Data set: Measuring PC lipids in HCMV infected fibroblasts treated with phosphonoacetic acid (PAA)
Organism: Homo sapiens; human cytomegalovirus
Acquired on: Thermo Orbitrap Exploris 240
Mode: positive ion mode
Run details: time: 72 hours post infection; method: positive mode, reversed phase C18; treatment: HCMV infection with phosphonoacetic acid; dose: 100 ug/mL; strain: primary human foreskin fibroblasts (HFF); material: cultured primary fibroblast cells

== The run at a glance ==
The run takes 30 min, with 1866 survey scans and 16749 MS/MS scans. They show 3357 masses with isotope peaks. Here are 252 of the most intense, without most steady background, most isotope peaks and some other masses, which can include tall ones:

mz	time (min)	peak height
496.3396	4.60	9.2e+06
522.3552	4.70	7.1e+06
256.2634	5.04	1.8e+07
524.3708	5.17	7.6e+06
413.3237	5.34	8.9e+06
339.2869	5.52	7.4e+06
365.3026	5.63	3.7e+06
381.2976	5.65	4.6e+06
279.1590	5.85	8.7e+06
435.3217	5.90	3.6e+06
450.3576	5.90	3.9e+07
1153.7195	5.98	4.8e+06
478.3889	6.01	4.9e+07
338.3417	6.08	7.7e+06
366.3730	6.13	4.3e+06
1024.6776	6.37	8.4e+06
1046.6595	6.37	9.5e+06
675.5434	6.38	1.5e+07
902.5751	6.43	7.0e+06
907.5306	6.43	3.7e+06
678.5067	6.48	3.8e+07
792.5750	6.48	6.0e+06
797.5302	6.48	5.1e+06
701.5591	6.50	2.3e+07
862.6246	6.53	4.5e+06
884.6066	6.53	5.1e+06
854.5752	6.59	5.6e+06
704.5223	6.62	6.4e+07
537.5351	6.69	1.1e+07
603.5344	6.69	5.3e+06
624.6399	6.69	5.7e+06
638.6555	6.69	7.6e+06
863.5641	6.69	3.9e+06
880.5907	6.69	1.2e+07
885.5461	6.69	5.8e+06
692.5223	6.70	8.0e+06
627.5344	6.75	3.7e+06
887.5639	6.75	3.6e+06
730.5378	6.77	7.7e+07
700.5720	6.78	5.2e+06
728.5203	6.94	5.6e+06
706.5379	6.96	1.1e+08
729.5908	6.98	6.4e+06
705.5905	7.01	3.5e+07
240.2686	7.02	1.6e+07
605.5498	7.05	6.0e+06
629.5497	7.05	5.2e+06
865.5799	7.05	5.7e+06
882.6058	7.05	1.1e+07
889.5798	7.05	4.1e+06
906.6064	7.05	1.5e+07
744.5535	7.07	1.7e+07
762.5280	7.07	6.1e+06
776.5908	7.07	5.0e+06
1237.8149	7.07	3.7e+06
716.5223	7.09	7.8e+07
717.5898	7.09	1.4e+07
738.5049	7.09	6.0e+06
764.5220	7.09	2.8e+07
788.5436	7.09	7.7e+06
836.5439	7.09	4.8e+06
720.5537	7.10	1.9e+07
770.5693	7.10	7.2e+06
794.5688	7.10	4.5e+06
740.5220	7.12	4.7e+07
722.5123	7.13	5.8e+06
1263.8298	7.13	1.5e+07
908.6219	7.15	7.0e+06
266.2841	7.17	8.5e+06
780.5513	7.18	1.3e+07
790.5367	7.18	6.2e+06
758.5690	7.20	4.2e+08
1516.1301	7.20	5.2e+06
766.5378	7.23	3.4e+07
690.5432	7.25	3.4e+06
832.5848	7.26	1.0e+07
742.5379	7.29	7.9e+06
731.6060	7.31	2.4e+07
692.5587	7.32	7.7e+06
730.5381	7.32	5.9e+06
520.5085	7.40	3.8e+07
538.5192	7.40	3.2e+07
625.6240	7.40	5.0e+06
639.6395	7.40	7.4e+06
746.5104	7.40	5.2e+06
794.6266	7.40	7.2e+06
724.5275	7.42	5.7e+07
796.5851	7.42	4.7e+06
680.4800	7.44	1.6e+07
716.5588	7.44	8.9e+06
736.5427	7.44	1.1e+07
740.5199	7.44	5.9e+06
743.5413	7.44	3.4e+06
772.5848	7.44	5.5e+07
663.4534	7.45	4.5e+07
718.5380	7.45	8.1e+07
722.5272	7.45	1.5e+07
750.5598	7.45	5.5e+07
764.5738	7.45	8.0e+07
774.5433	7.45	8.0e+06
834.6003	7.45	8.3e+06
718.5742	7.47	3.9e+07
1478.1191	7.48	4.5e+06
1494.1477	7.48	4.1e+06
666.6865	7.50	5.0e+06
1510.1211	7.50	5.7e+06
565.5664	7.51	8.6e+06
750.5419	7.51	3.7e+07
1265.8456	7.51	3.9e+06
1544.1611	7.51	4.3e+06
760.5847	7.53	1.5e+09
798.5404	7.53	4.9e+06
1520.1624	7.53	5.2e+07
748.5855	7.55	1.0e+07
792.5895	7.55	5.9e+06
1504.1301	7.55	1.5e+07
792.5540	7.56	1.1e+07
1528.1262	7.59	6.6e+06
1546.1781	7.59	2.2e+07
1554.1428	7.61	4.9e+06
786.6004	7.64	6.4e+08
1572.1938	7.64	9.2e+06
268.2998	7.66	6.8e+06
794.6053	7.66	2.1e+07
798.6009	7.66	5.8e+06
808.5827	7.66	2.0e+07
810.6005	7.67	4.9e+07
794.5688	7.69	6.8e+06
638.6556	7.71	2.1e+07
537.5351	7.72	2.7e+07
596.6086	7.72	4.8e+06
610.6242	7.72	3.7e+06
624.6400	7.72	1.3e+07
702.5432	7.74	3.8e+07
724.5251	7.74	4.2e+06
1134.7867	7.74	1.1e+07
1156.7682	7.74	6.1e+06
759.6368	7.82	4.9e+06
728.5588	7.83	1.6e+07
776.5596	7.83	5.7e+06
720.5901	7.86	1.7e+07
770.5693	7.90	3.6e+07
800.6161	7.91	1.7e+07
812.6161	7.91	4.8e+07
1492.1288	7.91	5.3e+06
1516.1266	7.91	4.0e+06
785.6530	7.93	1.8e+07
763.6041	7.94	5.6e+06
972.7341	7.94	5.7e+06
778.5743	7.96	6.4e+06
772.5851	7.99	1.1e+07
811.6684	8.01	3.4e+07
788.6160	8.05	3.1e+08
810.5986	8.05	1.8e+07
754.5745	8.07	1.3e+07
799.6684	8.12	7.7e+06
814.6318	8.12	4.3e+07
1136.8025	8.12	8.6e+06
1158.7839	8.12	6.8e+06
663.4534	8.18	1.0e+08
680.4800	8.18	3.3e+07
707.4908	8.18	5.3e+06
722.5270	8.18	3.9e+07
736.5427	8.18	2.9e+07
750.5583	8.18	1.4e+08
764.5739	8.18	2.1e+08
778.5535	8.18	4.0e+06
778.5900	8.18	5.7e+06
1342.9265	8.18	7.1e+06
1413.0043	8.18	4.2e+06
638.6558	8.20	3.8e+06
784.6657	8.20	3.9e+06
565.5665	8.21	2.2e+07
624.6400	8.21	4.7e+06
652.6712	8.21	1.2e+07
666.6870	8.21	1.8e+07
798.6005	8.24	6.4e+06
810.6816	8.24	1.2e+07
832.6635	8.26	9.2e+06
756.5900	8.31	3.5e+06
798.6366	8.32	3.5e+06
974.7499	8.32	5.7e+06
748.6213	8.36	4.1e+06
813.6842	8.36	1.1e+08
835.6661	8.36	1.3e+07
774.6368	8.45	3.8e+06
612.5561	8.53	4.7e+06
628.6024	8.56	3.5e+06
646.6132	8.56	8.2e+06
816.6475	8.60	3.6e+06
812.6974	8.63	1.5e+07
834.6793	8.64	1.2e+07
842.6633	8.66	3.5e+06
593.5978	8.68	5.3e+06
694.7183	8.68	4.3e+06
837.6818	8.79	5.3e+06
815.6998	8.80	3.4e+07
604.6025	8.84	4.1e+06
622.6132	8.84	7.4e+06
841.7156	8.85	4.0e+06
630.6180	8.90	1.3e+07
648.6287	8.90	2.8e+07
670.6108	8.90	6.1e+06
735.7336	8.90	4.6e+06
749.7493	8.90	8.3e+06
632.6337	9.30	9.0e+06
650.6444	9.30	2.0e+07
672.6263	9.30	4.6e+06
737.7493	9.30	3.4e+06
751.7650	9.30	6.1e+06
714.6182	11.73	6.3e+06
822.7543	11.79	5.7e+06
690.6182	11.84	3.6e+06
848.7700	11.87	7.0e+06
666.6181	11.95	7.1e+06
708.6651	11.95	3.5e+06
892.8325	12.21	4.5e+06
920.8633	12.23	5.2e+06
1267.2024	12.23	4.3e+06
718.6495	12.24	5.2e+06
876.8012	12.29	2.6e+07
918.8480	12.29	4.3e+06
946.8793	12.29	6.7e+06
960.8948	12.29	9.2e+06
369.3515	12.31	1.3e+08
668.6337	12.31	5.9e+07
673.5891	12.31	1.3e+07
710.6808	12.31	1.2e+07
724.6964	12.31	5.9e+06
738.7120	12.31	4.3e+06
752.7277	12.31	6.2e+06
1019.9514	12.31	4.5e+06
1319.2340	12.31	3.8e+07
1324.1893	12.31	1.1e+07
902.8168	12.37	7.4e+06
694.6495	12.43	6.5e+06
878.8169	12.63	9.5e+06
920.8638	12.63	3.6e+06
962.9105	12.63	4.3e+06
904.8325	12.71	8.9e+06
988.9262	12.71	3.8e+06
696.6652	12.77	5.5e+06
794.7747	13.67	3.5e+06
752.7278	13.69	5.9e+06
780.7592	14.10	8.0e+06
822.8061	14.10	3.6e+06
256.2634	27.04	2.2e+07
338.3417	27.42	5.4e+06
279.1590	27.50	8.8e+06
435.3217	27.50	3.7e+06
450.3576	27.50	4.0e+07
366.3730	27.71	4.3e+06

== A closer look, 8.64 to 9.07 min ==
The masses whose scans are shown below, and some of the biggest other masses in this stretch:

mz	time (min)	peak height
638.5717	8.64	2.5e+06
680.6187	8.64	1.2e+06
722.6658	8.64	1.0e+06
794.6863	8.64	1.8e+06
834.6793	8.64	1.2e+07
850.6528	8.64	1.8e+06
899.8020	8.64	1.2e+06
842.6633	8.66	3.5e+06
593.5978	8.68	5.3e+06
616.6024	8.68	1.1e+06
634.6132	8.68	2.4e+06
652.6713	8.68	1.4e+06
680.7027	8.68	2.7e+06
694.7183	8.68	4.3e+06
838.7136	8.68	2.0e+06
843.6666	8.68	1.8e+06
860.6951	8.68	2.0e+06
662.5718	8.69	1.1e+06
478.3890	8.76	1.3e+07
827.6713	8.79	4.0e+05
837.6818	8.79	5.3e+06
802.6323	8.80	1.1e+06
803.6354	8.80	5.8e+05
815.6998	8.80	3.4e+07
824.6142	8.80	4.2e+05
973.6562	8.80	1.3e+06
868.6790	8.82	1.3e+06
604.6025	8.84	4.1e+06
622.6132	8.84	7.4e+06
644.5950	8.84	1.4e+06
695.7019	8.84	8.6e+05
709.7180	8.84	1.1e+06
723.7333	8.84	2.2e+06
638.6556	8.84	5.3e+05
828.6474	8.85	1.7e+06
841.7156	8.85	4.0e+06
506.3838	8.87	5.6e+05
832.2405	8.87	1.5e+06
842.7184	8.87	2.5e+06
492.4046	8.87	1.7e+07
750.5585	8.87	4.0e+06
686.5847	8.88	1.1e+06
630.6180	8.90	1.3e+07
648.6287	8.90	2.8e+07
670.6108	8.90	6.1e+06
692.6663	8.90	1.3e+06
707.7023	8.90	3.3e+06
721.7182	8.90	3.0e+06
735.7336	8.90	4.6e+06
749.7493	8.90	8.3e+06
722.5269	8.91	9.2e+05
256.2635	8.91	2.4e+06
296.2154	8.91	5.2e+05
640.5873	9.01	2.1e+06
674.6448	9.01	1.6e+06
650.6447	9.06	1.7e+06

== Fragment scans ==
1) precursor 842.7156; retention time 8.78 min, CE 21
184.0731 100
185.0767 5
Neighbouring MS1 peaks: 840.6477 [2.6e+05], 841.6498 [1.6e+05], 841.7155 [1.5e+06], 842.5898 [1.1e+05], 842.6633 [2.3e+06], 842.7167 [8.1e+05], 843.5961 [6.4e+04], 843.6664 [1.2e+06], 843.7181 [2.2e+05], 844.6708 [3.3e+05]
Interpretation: Likely the lipid SM 44:2;O2 (C49H97N2O6P, [M+H]+). What was isolated is the M+1 isotope of that ion. (p = 0.87) The spectrum may be mixed.

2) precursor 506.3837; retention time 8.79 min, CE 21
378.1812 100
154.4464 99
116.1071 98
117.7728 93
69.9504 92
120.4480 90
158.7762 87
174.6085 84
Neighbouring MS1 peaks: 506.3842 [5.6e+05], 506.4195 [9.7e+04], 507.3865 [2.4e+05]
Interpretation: Ion formula probably C30H52NO5+. Much of the strong signal is not assigned to this ion.

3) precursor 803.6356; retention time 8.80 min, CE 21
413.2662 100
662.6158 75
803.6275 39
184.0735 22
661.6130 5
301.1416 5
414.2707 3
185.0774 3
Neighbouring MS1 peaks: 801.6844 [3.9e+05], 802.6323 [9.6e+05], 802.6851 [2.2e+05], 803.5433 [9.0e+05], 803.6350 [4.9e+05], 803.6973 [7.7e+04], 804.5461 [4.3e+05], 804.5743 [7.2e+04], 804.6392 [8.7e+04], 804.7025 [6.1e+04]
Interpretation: The ion is C45H89NO8P+. (p = 0.97) Class: Glycerophospholipids. What was isolated is the M+1 isotope of that ion. The spectrum may be mixed.

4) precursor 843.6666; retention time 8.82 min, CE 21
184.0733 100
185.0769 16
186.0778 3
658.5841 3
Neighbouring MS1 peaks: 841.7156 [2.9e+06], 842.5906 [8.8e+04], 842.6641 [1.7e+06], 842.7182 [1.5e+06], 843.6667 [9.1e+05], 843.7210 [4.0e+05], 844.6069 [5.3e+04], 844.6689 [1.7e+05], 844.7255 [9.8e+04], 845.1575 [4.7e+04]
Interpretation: Likely the lipid PC 40:2 (C48H92NO8P, [M+H]+). What was isolated is the M+1 isotope of that ion. (p = 0.80)

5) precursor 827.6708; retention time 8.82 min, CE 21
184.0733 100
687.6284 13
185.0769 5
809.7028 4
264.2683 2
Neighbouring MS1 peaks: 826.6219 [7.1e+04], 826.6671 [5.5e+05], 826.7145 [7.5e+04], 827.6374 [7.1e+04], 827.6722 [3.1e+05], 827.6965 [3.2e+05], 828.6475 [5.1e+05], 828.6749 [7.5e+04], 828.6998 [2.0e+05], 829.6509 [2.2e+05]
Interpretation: Likely the lipid PC O-40:3 (C48H92NO7P, [M+H]+). What was isolated is the M+1 isotope of that ion. (p = 0.76) The spectrum may be mixed.

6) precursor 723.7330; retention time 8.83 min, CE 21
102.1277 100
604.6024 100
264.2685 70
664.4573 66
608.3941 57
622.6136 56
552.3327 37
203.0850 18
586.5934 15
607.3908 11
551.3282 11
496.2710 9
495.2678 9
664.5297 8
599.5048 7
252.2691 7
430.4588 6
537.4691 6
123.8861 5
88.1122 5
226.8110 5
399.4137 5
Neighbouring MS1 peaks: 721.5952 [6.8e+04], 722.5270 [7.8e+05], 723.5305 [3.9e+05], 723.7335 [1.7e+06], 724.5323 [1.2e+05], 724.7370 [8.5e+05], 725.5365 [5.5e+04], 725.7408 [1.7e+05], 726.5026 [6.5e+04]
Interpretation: Candidate ion formulas, none certain: C46H95N2O3+ 0.49.

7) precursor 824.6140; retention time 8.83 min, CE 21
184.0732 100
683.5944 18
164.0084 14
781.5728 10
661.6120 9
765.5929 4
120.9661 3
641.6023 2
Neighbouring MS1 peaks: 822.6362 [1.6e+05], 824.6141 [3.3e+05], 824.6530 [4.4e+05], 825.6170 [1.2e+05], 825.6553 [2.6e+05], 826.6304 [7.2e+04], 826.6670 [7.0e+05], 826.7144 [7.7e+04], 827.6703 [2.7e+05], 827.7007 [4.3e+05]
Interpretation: Ion formula probably C45H88NNaO8P+. (p = 0.83) Class: Glycerophospholipids. The spectrum may be mixed.
Peak formulas, by exact mass:
  m/z 164.0084 C2H8NNaO4P+
  m/z 683.5944 C43H80NaO4+
  m/z 781.5728 C43H83NaO8P+ (loss of C2H5N)

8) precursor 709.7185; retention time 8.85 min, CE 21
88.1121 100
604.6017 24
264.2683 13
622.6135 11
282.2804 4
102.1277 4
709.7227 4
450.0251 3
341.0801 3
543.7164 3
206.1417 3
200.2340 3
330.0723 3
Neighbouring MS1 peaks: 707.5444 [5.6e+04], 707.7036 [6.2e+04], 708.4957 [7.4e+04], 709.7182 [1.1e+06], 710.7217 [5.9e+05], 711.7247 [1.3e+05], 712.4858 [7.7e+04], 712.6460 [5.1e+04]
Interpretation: Candidate ion formulas, none certain: C45H93N2O3+ 0.49.

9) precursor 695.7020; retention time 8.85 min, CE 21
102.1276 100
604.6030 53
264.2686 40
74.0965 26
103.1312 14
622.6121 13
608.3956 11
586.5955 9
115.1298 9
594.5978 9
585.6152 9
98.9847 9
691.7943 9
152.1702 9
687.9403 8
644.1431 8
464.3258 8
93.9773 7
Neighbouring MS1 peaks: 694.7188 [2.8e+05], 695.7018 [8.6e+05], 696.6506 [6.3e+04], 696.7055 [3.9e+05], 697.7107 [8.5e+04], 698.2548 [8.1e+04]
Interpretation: Candidate ion formulas, none certain: C44H91N2O3+ 0.29.

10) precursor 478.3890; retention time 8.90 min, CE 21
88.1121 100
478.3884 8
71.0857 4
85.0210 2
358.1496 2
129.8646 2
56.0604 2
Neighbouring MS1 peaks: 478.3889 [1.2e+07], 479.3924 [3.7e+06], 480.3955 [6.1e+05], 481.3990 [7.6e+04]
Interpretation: Ion formula probably C29H52NO4+. (p = 0.88). Class: Steroids and steroid derivatives.
Peak formulas, by exact mass:
  m/z 71.0857 C5H11+
  m/z 88.1121 C5H14N+
  m/z 478.3884 C29H52NO4+ (precursor)

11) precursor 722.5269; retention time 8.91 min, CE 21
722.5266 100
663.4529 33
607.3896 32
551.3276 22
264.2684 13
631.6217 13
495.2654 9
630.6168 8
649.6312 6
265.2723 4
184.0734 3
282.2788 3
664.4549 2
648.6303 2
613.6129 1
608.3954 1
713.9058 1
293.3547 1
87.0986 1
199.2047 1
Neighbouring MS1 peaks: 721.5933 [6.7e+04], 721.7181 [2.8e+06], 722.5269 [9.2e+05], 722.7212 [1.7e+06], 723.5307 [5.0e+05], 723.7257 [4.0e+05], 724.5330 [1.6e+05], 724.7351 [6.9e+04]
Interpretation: Neutral losses: C3H9N to 663.4529. Candidate ion formulas, none certain: C45H73NO4P+ 0.26. The spectrum may be mixed.

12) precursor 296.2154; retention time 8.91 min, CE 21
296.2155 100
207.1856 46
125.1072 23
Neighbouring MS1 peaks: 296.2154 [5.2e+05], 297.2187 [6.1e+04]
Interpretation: Candidate ion formulas, none certain: C16H30N3S+ 0.79. Assuming C16H30N3S+: assigned product ions: 207.1856 C13H23N2+, 125.1072 C7H13N2+.

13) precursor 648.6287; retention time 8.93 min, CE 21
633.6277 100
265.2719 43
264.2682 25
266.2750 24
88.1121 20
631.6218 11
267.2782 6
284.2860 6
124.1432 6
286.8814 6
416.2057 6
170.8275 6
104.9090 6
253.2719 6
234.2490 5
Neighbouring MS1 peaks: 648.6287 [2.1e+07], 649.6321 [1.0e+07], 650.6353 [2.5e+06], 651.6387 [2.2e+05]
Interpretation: The ion is C42H82NO3+. Much of the strong signal is not assigned to this ion.

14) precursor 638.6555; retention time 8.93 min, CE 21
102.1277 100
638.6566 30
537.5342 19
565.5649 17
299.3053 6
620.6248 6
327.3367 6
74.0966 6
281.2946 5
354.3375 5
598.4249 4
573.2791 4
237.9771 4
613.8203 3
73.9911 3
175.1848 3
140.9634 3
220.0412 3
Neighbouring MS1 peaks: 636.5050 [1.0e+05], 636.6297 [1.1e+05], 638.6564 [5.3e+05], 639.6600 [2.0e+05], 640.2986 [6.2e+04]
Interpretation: Candidate ion formulas, none certain: C40H84N3O2+ 0.61. Assuming C40H84N3O2+: fragment formulas: 565.5649 C36H73N2O2+, 537.5342 C34H69N2O2+, 354.3375 C22H44NO2+, 327.3367 C20H43N2O+, 299.3053 C18H39N2O+, 281.2946 C18H37N2+, 102.1277 C6H16N+, 74.0966 C4H12N+.

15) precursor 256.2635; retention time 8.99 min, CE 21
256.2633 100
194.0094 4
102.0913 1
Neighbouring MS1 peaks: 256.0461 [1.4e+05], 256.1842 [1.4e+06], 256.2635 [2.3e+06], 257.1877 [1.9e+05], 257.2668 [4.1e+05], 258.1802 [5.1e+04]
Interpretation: The ion is C16H34NO+. May be an in-source fragment.

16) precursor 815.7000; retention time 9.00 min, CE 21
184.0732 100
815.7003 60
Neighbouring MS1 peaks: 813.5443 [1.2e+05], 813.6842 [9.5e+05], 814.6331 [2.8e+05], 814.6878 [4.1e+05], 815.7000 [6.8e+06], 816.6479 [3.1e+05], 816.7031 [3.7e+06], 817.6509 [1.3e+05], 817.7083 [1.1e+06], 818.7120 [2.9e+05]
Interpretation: Likely formula C47H95N2O6P ([M+H]+, ion C47H96N2O6P+). (p = 0.89). Class: Sphingolipids.
Peak formulas, by exact mass:
  m/z 184.0732 C5H15NO4P+
  m/z 815.7003 C47H96N2O6P+ (precursor)

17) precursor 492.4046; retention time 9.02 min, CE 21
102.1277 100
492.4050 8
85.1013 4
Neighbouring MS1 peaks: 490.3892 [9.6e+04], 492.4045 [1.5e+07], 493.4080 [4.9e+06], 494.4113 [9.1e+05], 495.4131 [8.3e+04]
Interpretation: Ion formula probably C30H54NO4+. (p = 0.62).
Peak formulas, by exact mass:
  m/z 102.1277 C6H16N+
  m/z 492.4050 C30H54NO4+ (precursor)

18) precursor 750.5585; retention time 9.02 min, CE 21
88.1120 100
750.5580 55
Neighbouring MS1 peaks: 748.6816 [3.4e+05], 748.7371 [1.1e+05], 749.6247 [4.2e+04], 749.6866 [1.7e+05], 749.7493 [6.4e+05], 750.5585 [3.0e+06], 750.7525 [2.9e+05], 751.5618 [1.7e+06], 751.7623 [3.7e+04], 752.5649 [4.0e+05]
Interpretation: Candidate ion formulas, none certain: C47H77NO4P+ 0.28.

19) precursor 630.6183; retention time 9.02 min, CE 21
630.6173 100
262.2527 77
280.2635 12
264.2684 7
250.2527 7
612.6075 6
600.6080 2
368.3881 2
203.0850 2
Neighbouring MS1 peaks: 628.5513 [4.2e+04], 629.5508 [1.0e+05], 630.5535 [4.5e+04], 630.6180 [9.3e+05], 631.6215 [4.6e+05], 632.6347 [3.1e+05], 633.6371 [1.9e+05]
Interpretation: Comes out with scan 13, and together they fit one molecule, C42H81NO3, as [M+H]+ there and [M+H-H2O]+ here. A weak lead: Cer 42:2;O2, C42H81NO3, [M+H-H2O]+. (p = 0.65).
Peak formulas, by exact mass:
  m/z 250.2527 C17H32N+
  m/z 262.2527 C18H32N+
  m/z 264.2684 C18H34N+
  m/z 280.2635 C18H34NO+
  m/z 612.6075 C42H78NO+ (loss of H2O)
  m/z 630.6173 C42H80NO2+ (precursor)

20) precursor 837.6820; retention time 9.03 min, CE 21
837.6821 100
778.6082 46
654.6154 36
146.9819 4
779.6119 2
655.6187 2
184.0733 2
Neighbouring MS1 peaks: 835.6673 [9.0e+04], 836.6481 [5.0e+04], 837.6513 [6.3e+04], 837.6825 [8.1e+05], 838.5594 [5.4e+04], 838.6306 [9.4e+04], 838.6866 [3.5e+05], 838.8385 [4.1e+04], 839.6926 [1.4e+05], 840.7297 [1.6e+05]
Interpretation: Appears at about the same time as scan 16, and the two masses fit one molecule, C47H95N2O6P, as [M+H]+ there and [M+Na]+ here. Likely the lipid SM 42:1;O2 (C47H95N2O6P, [M+Na]+). (p = 0.79).
Peak formulas, by exact mass:
  m/z 146.9819 C2H5NaO4P+
  m/z 654.6154 C42H81NNaO2+
  m/z 778.6082 C44H86NNaO6P+ (loss of C3H9N)
  m/z 837.6821 C47H95N2NaO6P+ (precursor)

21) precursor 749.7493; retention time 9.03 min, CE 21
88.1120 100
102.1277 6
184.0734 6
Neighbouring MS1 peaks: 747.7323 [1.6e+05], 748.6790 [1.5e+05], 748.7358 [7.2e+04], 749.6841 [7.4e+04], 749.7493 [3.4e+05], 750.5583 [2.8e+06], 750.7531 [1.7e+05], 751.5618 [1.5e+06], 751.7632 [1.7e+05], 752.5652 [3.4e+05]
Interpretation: Candidate ion formulas, none certain: C48H97N2O3+ 0.63. The first would be C48H96N2O3 as [M+H]+. Assuming C48H97N2O3+: assigned product ions: 102.1277 C6H16N+, 88.1120 C5H14N+.

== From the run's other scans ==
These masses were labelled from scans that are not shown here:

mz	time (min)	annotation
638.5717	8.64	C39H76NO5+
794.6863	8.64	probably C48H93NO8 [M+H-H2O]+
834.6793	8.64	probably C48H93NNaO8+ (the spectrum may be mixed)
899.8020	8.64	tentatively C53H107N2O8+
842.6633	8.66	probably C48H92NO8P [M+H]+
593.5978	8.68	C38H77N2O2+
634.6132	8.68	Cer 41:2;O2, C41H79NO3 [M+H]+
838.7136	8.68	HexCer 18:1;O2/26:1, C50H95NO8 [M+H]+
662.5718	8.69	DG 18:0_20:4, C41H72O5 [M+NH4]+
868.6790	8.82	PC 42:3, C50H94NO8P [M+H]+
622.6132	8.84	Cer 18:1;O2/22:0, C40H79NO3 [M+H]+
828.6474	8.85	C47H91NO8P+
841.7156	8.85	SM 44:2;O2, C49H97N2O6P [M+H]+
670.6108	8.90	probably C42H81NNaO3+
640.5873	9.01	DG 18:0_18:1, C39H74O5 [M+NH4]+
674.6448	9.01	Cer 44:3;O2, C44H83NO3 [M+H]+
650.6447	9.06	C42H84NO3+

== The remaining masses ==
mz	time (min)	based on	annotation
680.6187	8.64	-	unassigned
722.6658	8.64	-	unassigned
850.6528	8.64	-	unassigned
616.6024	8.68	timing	probably [M+H-H2O]+ of the molecule that gives 634.6132 (Cer 41:2;O2)
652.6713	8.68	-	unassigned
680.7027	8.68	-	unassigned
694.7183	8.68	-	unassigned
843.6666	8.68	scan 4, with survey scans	probably an isotope peak of 842.6633
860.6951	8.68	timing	probably [M+Na]+ of the molecule that gives 838.7136 (HexCer 18:1;O2/26:1)
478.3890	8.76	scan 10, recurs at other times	tentatively C29H52NO4+ (perhaps background, or a peak's tail)
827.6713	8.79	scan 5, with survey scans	probably an isotope peak of 826.6677
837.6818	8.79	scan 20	likely SM 42:1;O2, C47H95N2O6P [M+Na]+
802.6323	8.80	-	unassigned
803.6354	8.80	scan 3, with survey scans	probably an isotope peak of 802.6323
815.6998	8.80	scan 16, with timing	probably [M+H]+ of the molecule that gives 837.6818 (likely SM 42:1;O2)
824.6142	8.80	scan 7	tentatively C45H88NNaO8P+ (the spectrum may be mixed)
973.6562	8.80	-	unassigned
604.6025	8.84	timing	probably [M+H-H2O]+ of the molecule that gives 622.6132 (Cer 18:1;O2/22:0)
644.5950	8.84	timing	probably [M+Na]+ of the molecule that gives 622.6132 (Cer 18:1;O2/22:0)
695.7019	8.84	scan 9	unassigned
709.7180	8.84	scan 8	unassigned
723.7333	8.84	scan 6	unassigned
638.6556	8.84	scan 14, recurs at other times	unassigned (perhaps background, or a peak's tail)
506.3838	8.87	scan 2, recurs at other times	tentatively C30H52NO5+ (the spectrum may be mixed) (perhaps background, or a peak's tail)
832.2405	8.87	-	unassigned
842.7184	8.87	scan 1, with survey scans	probably an isotope peak of 841.7156
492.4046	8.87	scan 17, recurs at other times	tentatively C30H54NO4+ (perhaps background, or a peak's tail)
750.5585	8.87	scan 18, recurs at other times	unassigned (perhaps background, or a peak's tail)
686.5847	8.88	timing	probably [M+K]+ of the molecule that gives 670.6108 (C42H81NO3)
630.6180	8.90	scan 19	tentatively Cer 42:2;O2, C42H81NO3 [M+H-H2O]+
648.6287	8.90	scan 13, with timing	probably [M+H]+ of the molecule that gives 630.6180 (tentatively Cer 42:2;O2)
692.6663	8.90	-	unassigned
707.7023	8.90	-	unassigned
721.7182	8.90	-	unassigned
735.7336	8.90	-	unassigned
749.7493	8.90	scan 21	unassigned
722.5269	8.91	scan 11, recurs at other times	unassigned (perhaps background, or a peak's tail)
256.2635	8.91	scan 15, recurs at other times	probably C16H34NO+ (perhaps background, or a peak's tail)
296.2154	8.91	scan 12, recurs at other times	unassigned (perhaps background, or a peak's tail)

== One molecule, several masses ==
- At 8.68 min, 2 masses probably come from one molecule, Cer 41:2;O2 (C41H79NO3): 634.6132 [M+H]+ and 616.6024 [M+H-H2O]+.
- At 8.68 min, 2 masses probably come from one molecule, HexCer 18:1;O2/26:1 (C50H95NO8): 838.7136 [M+H]+ and 860.6951 [M+Na]+.
- At 8.79 min, 2 masses probably come from one molecule, likely SM 42:1;O2 (C47H95N2O6P): 837.6818 [M+Na]+ and 815.6998 [M+H]+.
- At 8.84 min, 3 masses probably come from one molecule, Cer 18:1;O2/22:0 (C40H79NO3): 622.6132 [M+H]+, 644.5950 [M+Na]+ and 604.6025 [M+H-H2O]+.
- At 8.90 min, 2 masses probably come from one molecule, tentatively Cer 42:2;O2 (C42H81NO3): 630.6180 [M+H-H2O]+ and 648.6287 [M+H]+.
- At 8.90 min, 2 masses probably come from one molecule, C42H81NO3: 670.6108 [M+Na]+ and 686.5847 [M+K]+.